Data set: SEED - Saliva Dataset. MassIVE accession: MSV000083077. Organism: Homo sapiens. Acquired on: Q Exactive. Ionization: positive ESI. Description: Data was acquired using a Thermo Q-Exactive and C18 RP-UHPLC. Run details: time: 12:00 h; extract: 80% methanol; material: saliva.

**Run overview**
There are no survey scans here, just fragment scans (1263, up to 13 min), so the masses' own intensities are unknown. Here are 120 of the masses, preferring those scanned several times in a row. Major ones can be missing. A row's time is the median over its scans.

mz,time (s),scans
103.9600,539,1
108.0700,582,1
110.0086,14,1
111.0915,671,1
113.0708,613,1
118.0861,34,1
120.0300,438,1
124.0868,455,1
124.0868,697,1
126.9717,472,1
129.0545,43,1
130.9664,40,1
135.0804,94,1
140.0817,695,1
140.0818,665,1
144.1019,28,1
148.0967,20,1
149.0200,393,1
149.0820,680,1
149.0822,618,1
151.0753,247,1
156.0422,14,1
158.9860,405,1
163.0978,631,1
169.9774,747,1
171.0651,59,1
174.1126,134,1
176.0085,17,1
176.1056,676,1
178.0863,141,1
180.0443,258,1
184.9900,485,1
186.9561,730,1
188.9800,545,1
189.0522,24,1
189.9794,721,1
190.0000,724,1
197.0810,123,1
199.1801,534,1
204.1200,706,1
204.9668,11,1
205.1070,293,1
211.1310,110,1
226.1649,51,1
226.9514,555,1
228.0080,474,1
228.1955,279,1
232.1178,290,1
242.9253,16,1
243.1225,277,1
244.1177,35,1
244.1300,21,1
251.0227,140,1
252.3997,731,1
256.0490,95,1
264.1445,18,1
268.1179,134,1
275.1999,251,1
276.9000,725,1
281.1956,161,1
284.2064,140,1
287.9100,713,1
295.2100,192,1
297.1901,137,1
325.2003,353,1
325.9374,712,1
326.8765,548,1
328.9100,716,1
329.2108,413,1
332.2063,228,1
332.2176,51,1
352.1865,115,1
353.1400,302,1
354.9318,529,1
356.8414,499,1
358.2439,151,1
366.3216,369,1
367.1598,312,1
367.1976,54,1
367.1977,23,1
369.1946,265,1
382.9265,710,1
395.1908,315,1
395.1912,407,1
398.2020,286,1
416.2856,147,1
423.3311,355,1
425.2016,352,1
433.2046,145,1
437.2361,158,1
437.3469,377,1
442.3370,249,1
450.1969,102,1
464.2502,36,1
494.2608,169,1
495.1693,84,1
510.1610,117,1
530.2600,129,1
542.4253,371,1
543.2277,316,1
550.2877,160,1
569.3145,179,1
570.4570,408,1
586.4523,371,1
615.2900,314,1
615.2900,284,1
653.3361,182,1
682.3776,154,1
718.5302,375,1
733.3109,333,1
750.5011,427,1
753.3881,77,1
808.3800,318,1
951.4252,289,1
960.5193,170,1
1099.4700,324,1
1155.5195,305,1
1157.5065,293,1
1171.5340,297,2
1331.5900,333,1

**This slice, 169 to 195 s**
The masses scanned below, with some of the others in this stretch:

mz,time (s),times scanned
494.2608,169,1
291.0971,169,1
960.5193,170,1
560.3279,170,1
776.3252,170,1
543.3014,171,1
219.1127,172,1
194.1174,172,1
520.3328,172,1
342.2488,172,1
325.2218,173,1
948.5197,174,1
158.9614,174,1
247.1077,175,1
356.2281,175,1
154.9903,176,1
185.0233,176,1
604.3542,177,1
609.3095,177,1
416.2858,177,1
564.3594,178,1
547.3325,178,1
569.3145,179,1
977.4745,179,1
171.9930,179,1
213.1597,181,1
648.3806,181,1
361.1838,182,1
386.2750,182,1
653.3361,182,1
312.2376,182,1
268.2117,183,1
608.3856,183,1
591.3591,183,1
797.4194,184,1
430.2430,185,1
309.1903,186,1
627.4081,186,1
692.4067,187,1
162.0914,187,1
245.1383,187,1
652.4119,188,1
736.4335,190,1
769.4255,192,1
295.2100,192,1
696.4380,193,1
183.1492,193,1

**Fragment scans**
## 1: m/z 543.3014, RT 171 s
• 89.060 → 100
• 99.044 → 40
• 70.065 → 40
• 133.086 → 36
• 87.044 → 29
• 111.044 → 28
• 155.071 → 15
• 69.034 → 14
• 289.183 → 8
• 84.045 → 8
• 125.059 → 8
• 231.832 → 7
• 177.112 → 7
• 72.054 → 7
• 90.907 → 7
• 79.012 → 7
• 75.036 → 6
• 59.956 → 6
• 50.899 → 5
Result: Candidate ion formulas, none certain: C25H43N4O9+, score 0.15. Low-mass fragments fit 155.071 C8H11O3+, 133.086 C6H13O3+, 111.044 C6H7O2+, 99.044 C5H7O2+, 89.060 C4H9O2+, 87.044 C4H7O2+, 84.045 C4H6NO+, 70.065 C4H8N+, 69.034 C4H5O+. Possible markers: 133.086 (polyethylene glycol unit), 89.060 (polyethylene glycol unit), 70.065 (proline immonium).

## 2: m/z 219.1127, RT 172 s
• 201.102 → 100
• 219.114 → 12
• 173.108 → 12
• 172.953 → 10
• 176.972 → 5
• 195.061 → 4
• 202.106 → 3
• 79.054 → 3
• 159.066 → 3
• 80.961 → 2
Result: Likely formula C12H14N2O2 ([M+H]+, ion C12H15N2O2+). Estimated probability 0.88.
Peak assignments:
  173.108 C11H13N2+ loss of CH2O2
  201.102 C12H13N2O+ loss of H2O
  219.114 C12H15N2O2+ (precursor)

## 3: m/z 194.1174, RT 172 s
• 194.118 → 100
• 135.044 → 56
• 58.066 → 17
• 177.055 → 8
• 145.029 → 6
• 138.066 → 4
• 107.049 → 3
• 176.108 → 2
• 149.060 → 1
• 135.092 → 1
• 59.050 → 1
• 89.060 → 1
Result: [M]+ of C11H16NO2; best candidate, uncertain: (4-carboxyphenyl)methyl-trimethylazanium, C[N+](C)(C)Cc1ccc(C(=O)O)cc1. Estimated probability 0.55.
Peak assignments:
  58.066 C3H8N+
  107.049 C7H7O+ loss of C4H9NO
  135.044 C8H7O2+ loss of C3H9N
  194.118 C11H16NO2+ (precursor)
Structure candidates for C11H16NO2 [M]+, most likely first:
  (4-carboxyphenyl)methyl-trimethylazanium, C[N+](C)(C)Cc1ccc(C(=O)O)cc1: 0.55
  (3-carboxyphenyl)methyl-trimethylazanium, C[N+](C)(C)Cc1cccc(C(=O)O)c1: 0.06
  not listed: 0.39

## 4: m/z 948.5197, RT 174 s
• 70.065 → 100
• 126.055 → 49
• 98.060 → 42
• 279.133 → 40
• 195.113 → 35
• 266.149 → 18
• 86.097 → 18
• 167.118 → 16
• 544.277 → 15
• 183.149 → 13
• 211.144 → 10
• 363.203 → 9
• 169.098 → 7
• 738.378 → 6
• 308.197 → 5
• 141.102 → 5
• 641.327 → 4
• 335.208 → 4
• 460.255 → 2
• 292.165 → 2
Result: Low-mass fragments fit 167.118 C9H15N2O+, 126.055 C6H8NO2+, 98.060 C5H8NO+, 86.097 C5H12N+, 70.065 C4H8N+. Possible markers: 86.097 (leucine or isoleucine immonium), 70.065 (proline immonium).

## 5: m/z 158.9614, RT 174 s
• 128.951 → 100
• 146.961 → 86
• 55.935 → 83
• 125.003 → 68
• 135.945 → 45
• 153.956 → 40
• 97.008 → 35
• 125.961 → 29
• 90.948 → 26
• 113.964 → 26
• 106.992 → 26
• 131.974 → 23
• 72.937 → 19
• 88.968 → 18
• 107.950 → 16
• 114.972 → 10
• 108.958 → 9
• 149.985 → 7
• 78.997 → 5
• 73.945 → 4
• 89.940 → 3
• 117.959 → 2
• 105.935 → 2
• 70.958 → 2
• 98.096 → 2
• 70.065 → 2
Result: Reads as salt cluster ion. Estimated probability 0.80.

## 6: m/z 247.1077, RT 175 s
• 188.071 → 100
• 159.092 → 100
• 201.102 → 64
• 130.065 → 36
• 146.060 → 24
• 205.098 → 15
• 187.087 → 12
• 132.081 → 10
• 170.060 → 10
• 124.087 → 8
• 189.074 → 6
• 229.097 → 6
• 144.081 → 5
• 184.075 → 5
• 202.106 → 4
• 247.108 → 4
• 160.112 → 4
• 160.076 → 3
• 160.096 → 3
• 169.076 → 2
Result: [M+H]+ of N-Acetyltryptophan (C13H14N2O3); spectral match. CC(=O)NC(Cc1c[nH]c2ccccc12)C(=O)O. Class: Organic acids and derivatives / Carboxylic acids and derivatives.
Peak assignments:
  130.065 C9H8N+ indolylmethyl (quinolinium)
  132.081 C9H10N+
  144.081 C10H10N+
  146.060 C9H8NO+
  159.092 C10H11N2+ tryptophan immonium
  160.076 C10H10NO+ loss of C3H5NO2
  169.076 C11H9N2+ loss of C2H6O3
  170.060 C11H8NO+ loss of C2H7NO2
  184.075 C12H10NO+ loss of CH5NO2
  187.087 C11H11N2O+ loss of C2H4O2
  188.071 C11H10NO2+ loss of C2H5NO
  201.102 C12H13N2O+ loss of CH2O2
  205.098 C11H13N2O2+ loss of C2H2O
  229.097 C13H13N2O2+ loss of H2O
  247.108 C13H15N2O3+ (precursor)

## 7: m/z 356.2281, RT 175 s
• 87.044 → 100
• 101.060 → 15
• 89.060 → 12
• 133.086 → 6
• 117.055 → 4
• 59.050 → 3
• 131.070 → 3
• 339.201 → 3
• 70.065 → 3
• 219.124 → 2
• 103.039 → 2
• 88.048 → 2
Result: Likely formula C15H30O8 ([M+NH4]+, ion C15H34NO8+). Estimated probability 0.97.
Peak assignments:
  87.044 C4H7O2+
  89.060 C4H9O2+
  101.060 C5H9O2+
  133.086 C6H13O3+

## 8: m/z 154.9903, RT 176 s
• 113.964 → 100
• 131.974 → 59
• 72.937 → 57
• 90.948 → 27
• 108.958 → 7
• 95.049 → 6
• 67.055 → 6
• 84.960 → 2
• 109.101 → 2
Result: Reads as inorganic or metal-containing ion. Estimated probability 0.80.

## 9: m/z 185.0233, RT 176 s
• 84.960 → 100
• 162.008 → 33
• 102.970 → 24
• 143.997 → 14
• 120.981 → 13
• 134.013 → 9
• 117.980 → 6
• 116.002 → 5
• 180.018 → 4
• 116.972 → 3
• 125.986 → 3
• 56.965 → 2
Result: Reads as calcium adduct ion (CaC5H9N2O3+). Estimated probability 0.93.

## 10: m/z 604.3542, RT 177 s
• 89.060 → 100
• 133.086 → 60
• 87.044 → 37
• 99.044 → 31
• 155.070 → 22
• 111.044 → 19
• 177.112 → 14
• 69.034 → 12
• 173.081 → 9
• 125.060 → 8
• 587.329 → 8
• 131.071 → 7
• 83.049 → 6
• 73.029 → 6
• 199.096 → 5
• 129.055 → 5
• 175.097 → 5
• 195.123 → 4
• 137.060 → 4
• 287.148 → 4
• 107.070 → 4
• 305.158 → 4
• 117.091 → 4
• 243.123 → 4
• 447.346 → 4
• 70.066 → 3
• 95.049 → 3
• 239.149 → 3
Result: Likely formula C26H50O14 ([M+NH4]+, ion C26H54NO14+). Estimated probability 0.97.
Peak assignments:
  69.034 C4H5O+
  73.029 C3H5O2+
  83.049 C5H7O+
  87.044 C4H7O2+
  89.060 C4H9O2+
  99.044 C5H7O2+
  107.070 C4H11O3+
  111.044 C6H7O2+
  125.060 C7H9O2+
  129.055 C6H9O3+
  131.071 C6H11O3+
  133.086 C6H13O3+
  137.060 C8H9O2+
  155.070 C8H11O3+
  173.081 C8H13O4+
  175.097 C8H15O4+
  177.112 C8H17O4+
  195.123 C8H19O5+
  199.096 C10H15O4+
  287.148 C14H23O6+
  587.329 C26H51O14+ loss of NH3

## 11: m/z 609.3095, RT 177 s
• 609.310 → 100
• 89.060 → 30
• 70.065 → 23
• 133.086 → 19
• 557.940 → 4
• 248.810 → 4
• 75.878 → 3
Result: Comes out with scan 10, and the two masses fit one molecule, C26H50O14, as [M+NH4]+ there and [M+Na]+ here. Without that clue: Low-mass fragments fit 133.086 C6H13O3+, 89.060 C4H9O2+, 70.065 C4H8N+. Possible markers: 133.086 (polyethylene glycol unit), 89.060 (polyethylene glycol unit), 70.065 (proline immonium).

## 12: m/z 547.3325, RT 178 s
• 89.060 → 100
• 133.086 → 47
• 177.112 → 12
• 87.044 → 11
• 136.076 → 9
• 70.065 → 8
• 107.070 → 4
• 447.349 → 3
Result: [M+H]+ of C24H50O13, probably dodecaethylene glycol, OCCOCCOCCOCCOCCOCCOCCOCCOCCOCCOCCOCCO. Estimated probability 0.83. Class: Organooxygen compounds.
Peak assignments:
  87.044 C4H7O2+
  89.060 C4H9O2+
  133.086 C6H13O3+
  177.112 C8H17O4+
Structure candidates for C24H50O13 [M+H]+, most likely first:
  dodecaethylene glycol, OCCOCCOCCOCCOCCOCCOCCOCCOCCOCCOCCOCCO: 0.83
  not listed: 0.17

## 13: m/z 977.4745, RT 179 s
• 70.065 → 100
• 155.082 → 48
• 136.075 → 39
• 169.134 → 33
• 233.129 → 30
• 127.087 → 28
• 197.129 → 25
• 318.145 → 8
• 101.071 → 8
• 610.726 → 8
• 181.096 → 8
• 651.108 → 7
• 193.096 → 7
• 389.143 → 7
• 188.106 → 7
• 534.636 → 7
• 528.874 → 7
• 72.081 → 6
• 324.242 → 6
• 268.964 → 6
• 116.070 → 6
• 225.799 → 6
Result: Low-mass fragments fit 169.134 C9H17N2O+, 155.082 C7H11N2O2+, 127.087 C6H11N2O+, 116.070 C5H10NO2+, 101.071 C4H9N2O+, 72.081 C4H10N+, 70.065 C4H8N+. Possible markers: 70.065 (proline immonium).

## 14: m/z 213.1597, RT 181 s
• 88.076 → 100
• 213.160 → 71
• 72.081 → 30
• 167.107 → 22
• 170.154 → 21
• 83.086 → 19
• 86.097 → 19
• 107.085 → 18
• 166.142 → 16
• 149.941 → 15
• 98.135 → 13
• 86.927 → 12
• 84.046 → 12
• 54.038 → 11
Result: Likely formula C11H20N2O2 ([M+H]+, ion C11H21N2O2+). Estimated probability 0.91.
Peak assignments:
  72.081 C4H10N+
  83.086 C6H11+
  86.097 C5H12N+
  88.076 C4H10NO+
  107.085 C8H11+
  167.107 C10H15O2+ loss of CH6N2
  170.154 C10H20NO+ loss of HNCO
  213.160 C11H21N2O2+ (precursor)

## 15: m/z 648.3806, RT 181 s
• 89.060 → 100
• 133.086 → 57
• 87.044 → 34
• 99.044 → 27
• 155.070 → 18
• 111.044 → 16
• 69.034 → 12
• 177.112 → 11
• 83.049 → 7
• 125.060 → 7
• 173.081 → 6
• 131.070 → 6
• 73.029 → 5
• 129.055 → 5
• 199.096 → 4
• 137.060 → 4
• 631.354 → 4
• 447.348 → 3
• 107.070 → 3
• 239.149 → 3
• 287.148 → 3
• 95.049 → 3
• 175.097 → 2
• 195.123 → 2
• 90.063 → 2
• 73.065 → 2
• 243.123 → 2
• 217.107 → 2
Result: Likely formula C28H54O15 ([M+NH4]+, ion C28H58NO15+). Estimated probability 0.97.
Peak assignments:
  69.034 C4H5O+
  73.029 C3H5O2+
  83.049 C5H7O+
  87.044 C4H7O2+
  89.060 C4H9O2+
  99.044 C5H7O2+
  111.044 C6H7O2+
  125.060 C7H9O2+
  129.055 C6H9O3+
  131.070 C6H11O3+
  133.086 C6H13O3+
  155.070 C8H11O3+
  173.081 C8H13O4+
  177.112 C8H17O4+
  199.096 C10H15O4+
Structure candidates for C28H54O15 [M+NH4]+, most likely first:
  OCCOCCOCCOCCOCCOCCOC1COC2C(OCCOCCOCCOCCOCCO)COC12 (in silico): 0.14
  not listed: 0.86

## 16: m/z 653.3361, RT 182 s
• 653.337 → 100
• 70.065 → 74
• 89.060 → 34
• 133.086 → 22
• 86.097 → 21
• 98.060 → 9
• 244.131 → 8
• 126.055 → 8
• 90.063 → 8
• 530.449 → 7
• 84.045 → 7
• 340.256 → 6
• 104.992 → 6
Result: Appears at about the same time as scan 15, and the two masses fit one molecule, C28H54O15, as [M+NH4]+ there and [M+Na]+ here. Going by this scan only: Low-mass fragments fit 98.060 C5H8NO+, 89.060 C4H9O2+, 86.097 C5H12N+, 84.045 C4H6NO+, 70.065 C4H8N+. Possible markers: 89.060 (polyethylene glycol unit), 86.097 (leucine or isoleucine immonium), 70.065 (proline immonium).

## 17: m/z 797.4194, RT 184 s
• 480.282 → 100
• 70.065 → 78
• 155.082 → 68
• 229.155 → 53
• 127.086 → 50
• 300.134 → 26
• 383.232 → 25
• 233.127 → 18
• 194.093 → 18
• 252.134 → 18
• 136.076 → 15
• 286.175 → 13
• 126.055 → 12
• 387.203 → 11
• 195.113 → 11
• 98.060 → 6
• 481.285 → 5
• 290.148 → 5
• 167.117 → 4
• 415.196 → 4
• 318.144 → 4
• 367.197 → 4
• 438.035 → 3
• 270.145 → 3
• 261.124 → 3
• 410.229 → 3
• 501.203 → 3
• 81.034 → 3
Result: Likely formula C39H56N8O10 ([M+H]+, ion C39H57N8O10+). Estimated probability 0.94. Class: Polypeptides.
Peak assignments:
  70.065 C4H8N+
  98.060 C5H8NO+
  126.055 C6H8NO2+
  127.086 C6H11N2O+
  136.076 C8H10NO+
  155.082 C7H11N2O2+
  167.117 C9H15N2O+
  194.093 C9H12N3O2+
  195.113 C10H15N2O2+
  229.155 C11H21N2O3+
  233.127 C11H15N5O+•
  252.134 C12H18N3O3+
  286.175 C13H24N3O4+
  300.134 C16H18N3O3+

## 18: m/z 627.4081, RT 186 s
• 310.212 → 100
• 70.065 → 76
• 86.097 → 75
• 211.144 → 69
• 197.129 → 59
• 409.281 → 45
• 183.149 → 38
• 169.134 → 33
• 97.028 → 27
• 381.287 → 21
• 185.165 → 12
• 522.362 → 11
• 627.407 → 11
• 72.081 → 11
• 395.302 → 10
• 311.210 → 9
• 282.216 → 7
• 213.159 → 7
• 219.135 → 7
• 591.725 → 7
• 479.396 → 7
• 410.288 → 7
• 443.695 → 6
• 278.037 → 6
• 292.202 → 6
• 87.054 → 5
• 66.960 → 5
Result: Likely formula C30H54N6O8 ([M+H]+, ion C30H55N6O8+). Estimated probability 0.99.
Peak assignments:
  70.065 C4H8N+
  72.081 C4H10N+
  86.097 C5H12N+
  97.028 C5H5O2+
  169.134 C9H17N2O+
  183.149 C10H19N2O+
  185.165 C10H21N2O+
  197.129 C10H17N2O2+
  211.144 C11H19N2O2+
  213.159 C11H21N2O2+
  219.135 C10H15N6+
  278.037 C6H8N5O8+
  292.202 C16H26N3O2+
  310.212 C16H28N3O3+
  381.287 C20H37N4O3+
  627.407 C30H55N6O8+ (precursor)

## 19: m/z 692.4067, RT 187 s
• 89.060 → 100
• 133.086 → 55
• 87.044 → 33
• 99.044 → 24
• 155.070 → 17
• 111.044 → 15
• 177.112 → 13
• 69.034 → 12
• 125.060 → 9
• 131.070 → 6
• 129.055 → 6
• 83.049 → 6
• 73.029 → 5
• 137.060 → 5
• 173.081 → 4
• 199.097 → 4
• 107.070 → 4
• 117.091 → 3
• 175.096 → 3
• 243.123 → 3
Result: Likely formula C30H58O16 ([M+NH4]+, ion C30H62NO16+). Estimated probability 0.98.
Peak assignments:
  69.034 C4H5O+
  73.029 C3H5O2+
  83.049 C5H7O+
  87.044 C4H7O2+
  89.060 C4H9O2+
  99.044 C5H7O2+
  111.044 C6H7O2+
  125.060 C7H9O2+
  129.055 C6H9O3+
  131.070 C6H11O3+
  133.086 C6H13O3+
  137.060 C8H9O2+
  155.070 C8H11O3+
  177.112 C8H17O4+

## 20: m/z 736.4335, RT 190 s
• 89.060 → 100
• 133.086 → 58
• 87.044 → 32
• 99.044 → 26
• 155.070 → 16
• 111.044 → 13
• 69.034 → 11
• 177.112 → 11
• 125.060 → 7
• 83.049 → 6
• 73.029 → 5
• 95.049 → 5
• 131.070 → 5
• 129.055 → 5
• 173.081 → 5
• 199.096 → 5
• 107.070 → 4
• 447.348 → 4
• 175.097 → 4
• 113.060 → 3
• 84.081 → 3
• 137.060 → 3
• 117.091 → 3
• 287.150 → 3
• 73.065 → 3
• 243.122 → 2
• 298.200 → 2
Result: Likely formula C32H62O17 ([M+NH4]+, ion C32H66NO17+). Estimated probability 0.88.
Peak assignments:
  69.034 C4H5O+
  73.029 C3H5O2+
  83.049 C5H7O+
  87.044 C4H7O2+
  89.060 C4H9O2+
  95.049 C6H7O+
  99.044 C5H7O2+
  111.044 C6H7O2+
  125.060 C7H9O2+
  129.055 C6H9O3+
  131.070 C6H11O3+
  133.086 C6H13O3+
  155.070 C8H11O3+
  173.081 C8H13O4+
  177.112 C8H17O4+
  199.096 C10H15O4+
Structure candidates for C32H62O17 [M+NH4]+, most likely first:
  OCCOCCOCCOCCOCCOCCOCCOC1COC2C(OCCOCCOCCOCCOCCOCCO)COC12 (in silico): 0.12
  not listed: 0.88

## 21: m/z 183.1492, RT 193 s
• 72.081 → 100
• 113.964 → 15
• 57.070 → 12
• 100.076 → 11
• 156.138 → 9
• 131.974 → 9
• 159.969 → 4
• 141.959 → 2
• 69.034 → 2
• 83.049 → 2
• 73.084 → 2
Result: Ion formula C10H19N2O+; adduct and structure open. Estimated probability 1.00.
Peak assignments:
  57.070 C4H9+
  72.081 C4H10N+
  100.076 C5H10NO+ loss of C5H9N
  156.138 C9H18NO+ loss of HCN

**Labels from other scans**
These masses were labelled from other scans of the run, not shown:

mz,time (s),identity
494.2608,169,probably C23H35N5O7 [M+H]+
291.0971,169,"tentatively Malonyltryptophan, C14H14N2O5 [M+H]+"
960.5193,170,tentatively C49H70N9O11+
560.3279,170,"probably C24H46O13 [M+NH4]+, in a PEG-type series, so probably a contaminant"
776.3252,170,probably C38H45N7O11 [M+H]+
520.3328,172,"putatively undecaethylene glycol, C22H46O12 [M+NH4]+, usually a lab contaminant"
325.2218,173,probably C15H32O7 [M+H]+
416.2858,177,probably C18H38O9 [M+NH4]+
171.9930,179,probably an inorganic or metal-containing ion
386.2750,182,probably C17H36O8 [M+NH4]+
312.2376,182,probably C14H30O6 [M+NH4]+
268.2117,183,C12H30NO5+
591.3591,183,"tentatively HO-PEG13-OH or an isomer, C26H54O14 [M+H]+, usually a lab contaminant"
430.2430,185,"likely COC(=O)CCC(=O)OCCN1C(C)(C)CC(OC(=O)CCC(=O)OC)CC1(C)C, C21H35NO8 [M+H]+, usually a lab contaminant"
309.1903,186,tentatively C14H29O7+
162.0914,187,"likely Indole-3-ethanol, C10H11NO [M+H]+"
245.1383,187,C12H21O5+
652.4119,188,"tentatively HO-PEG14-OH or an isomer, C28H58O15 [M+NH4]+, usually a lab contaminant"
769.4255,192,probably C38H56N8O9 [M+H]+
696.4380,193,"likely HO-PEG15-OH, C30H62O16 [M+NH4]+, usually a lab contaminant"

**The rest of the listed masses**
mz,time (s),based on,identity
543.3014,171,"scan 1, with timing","probably [M+H]+ of the molecule that gives 560.3279 (C24H46O13), in a PEG-type series, so probably a contaminant"
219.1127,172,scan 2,probably C12H14N2O2 [M+H]+
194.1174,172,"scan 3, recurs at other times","tentatively (4-carboxyphenyl)methyl-trimethylazanium, C11H16NO2 [M]+, usually a lab contaminant (perhaps background, or a peak's tail)"
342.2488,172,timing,probably [M+NH4]+ of the molecule that gives 325.2218 (C15H32O7)
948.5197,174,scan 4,unknown
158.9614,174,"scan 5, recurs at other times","probably a salt cluster ion (perhaps background, or a peak's tail)"
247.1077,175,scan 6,"putatively N-Acetyltryptophan, C13H14N2O3 [M+H]+"
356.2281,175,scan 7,probably C15H30O8 [M+NH4]+
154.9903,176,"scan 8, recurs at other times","probably an inorganic or metal-containing ion (perhaps background, or a peak's tail)"
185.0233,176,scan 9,probably a calcium adduct ion
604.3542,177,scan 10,"probably C26H50O14 [M+NH4]+, in a PEG-type series, so probably a contaminant"
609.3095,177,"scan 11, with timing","probably [M+Na]+ of the molecule that gives 604.3542 (C26H50O14), in a PEG-type series, so probably a contaminant"
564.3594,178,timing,"probably [M+NH4]+ of the molecule that gives 547.3325 (likely dodecaethylene glycol), usually a lab contaminant"
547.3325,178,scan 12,"likely dodecaethylene glycol, C24H50O13 [M+H]+, usually a lab contaminant"
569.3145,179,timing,"probably [M+Na]+ of the molecule that gives 547.3325 (likely dodecaethylene glycol), usually a lab contaminant"
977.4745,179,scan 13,unknown
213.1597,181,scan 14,probably C11H20N2O2 [M+H]+
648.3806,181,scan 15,"probably C28H54O15 [M+NH4]+, in a PEG-type series, so probably a contaminant"
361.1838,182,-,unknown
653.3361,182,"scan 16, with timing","probably [M+Na]+ of the molecule that gives 648.3806 (C28H54O15), in a PEG-type series, so probably a contaminant"
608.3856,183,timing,"probably [M+NH4]+ of the molecule that gives 591.3591 (tentatively HO-PEG13-OH or an isomer), usually a lab contaminant"
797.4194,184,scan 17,probably C39H56N8O10 [M+H]+
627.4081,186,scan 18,probably C30H54N6O8 [M+H]+
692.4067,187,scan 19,"probably C30H58O16 [M+NH4]+, in a PEG-type series, so probably a contaminant"
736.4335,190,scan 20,"probably C32H62O17 [M+NH4]+, in a PEG-type series, so probably a contaminant"
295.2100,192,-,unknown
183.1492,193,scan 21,C10H19N2O+

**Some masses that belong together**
- At 170 s, 2 masses probably come from one molecule, C24H46O13, in a PEG-type series, so probably a contaminant: 560.3279 [M+NH4]+ and 543.3014 [M+H]+.
- At 173 s, 2 masses probably come from one molecule, C15H32O7: 325.2218 [M+H]+ and 342.2488 [M+NH4]+.
- At 177 s, 2 masses probably come from one molecule, C26H50O14, in a PEG-type series, so probably a contaminant: 604.3542 [M+NH4]+ and 609.3095 [M+Na]+.
- At 178 s, 3 masses probably come from one molecule, likely dodecaethylene glycol (C24H50O13), usually a lab contaminant: 547.3325 [M+H]+, 569.3145 [M+Na]+ and 564.3594 [M+NH4]+.
- At 181 s, 2 masses probably come from one molecule, C28H54O15, in a PEG-type series, so probably a contaminant: 648.3806 [M+NH4]+ and 653.3361 [M+Na]+.
- At 183 s, 2 masses probably come from one molecule, tentatively HO-PEG13-OH or an isomer (C26H54O14), usually a lab contaminant: 591.3591 [M+H]+ and 608.3856 [M+NH4]+.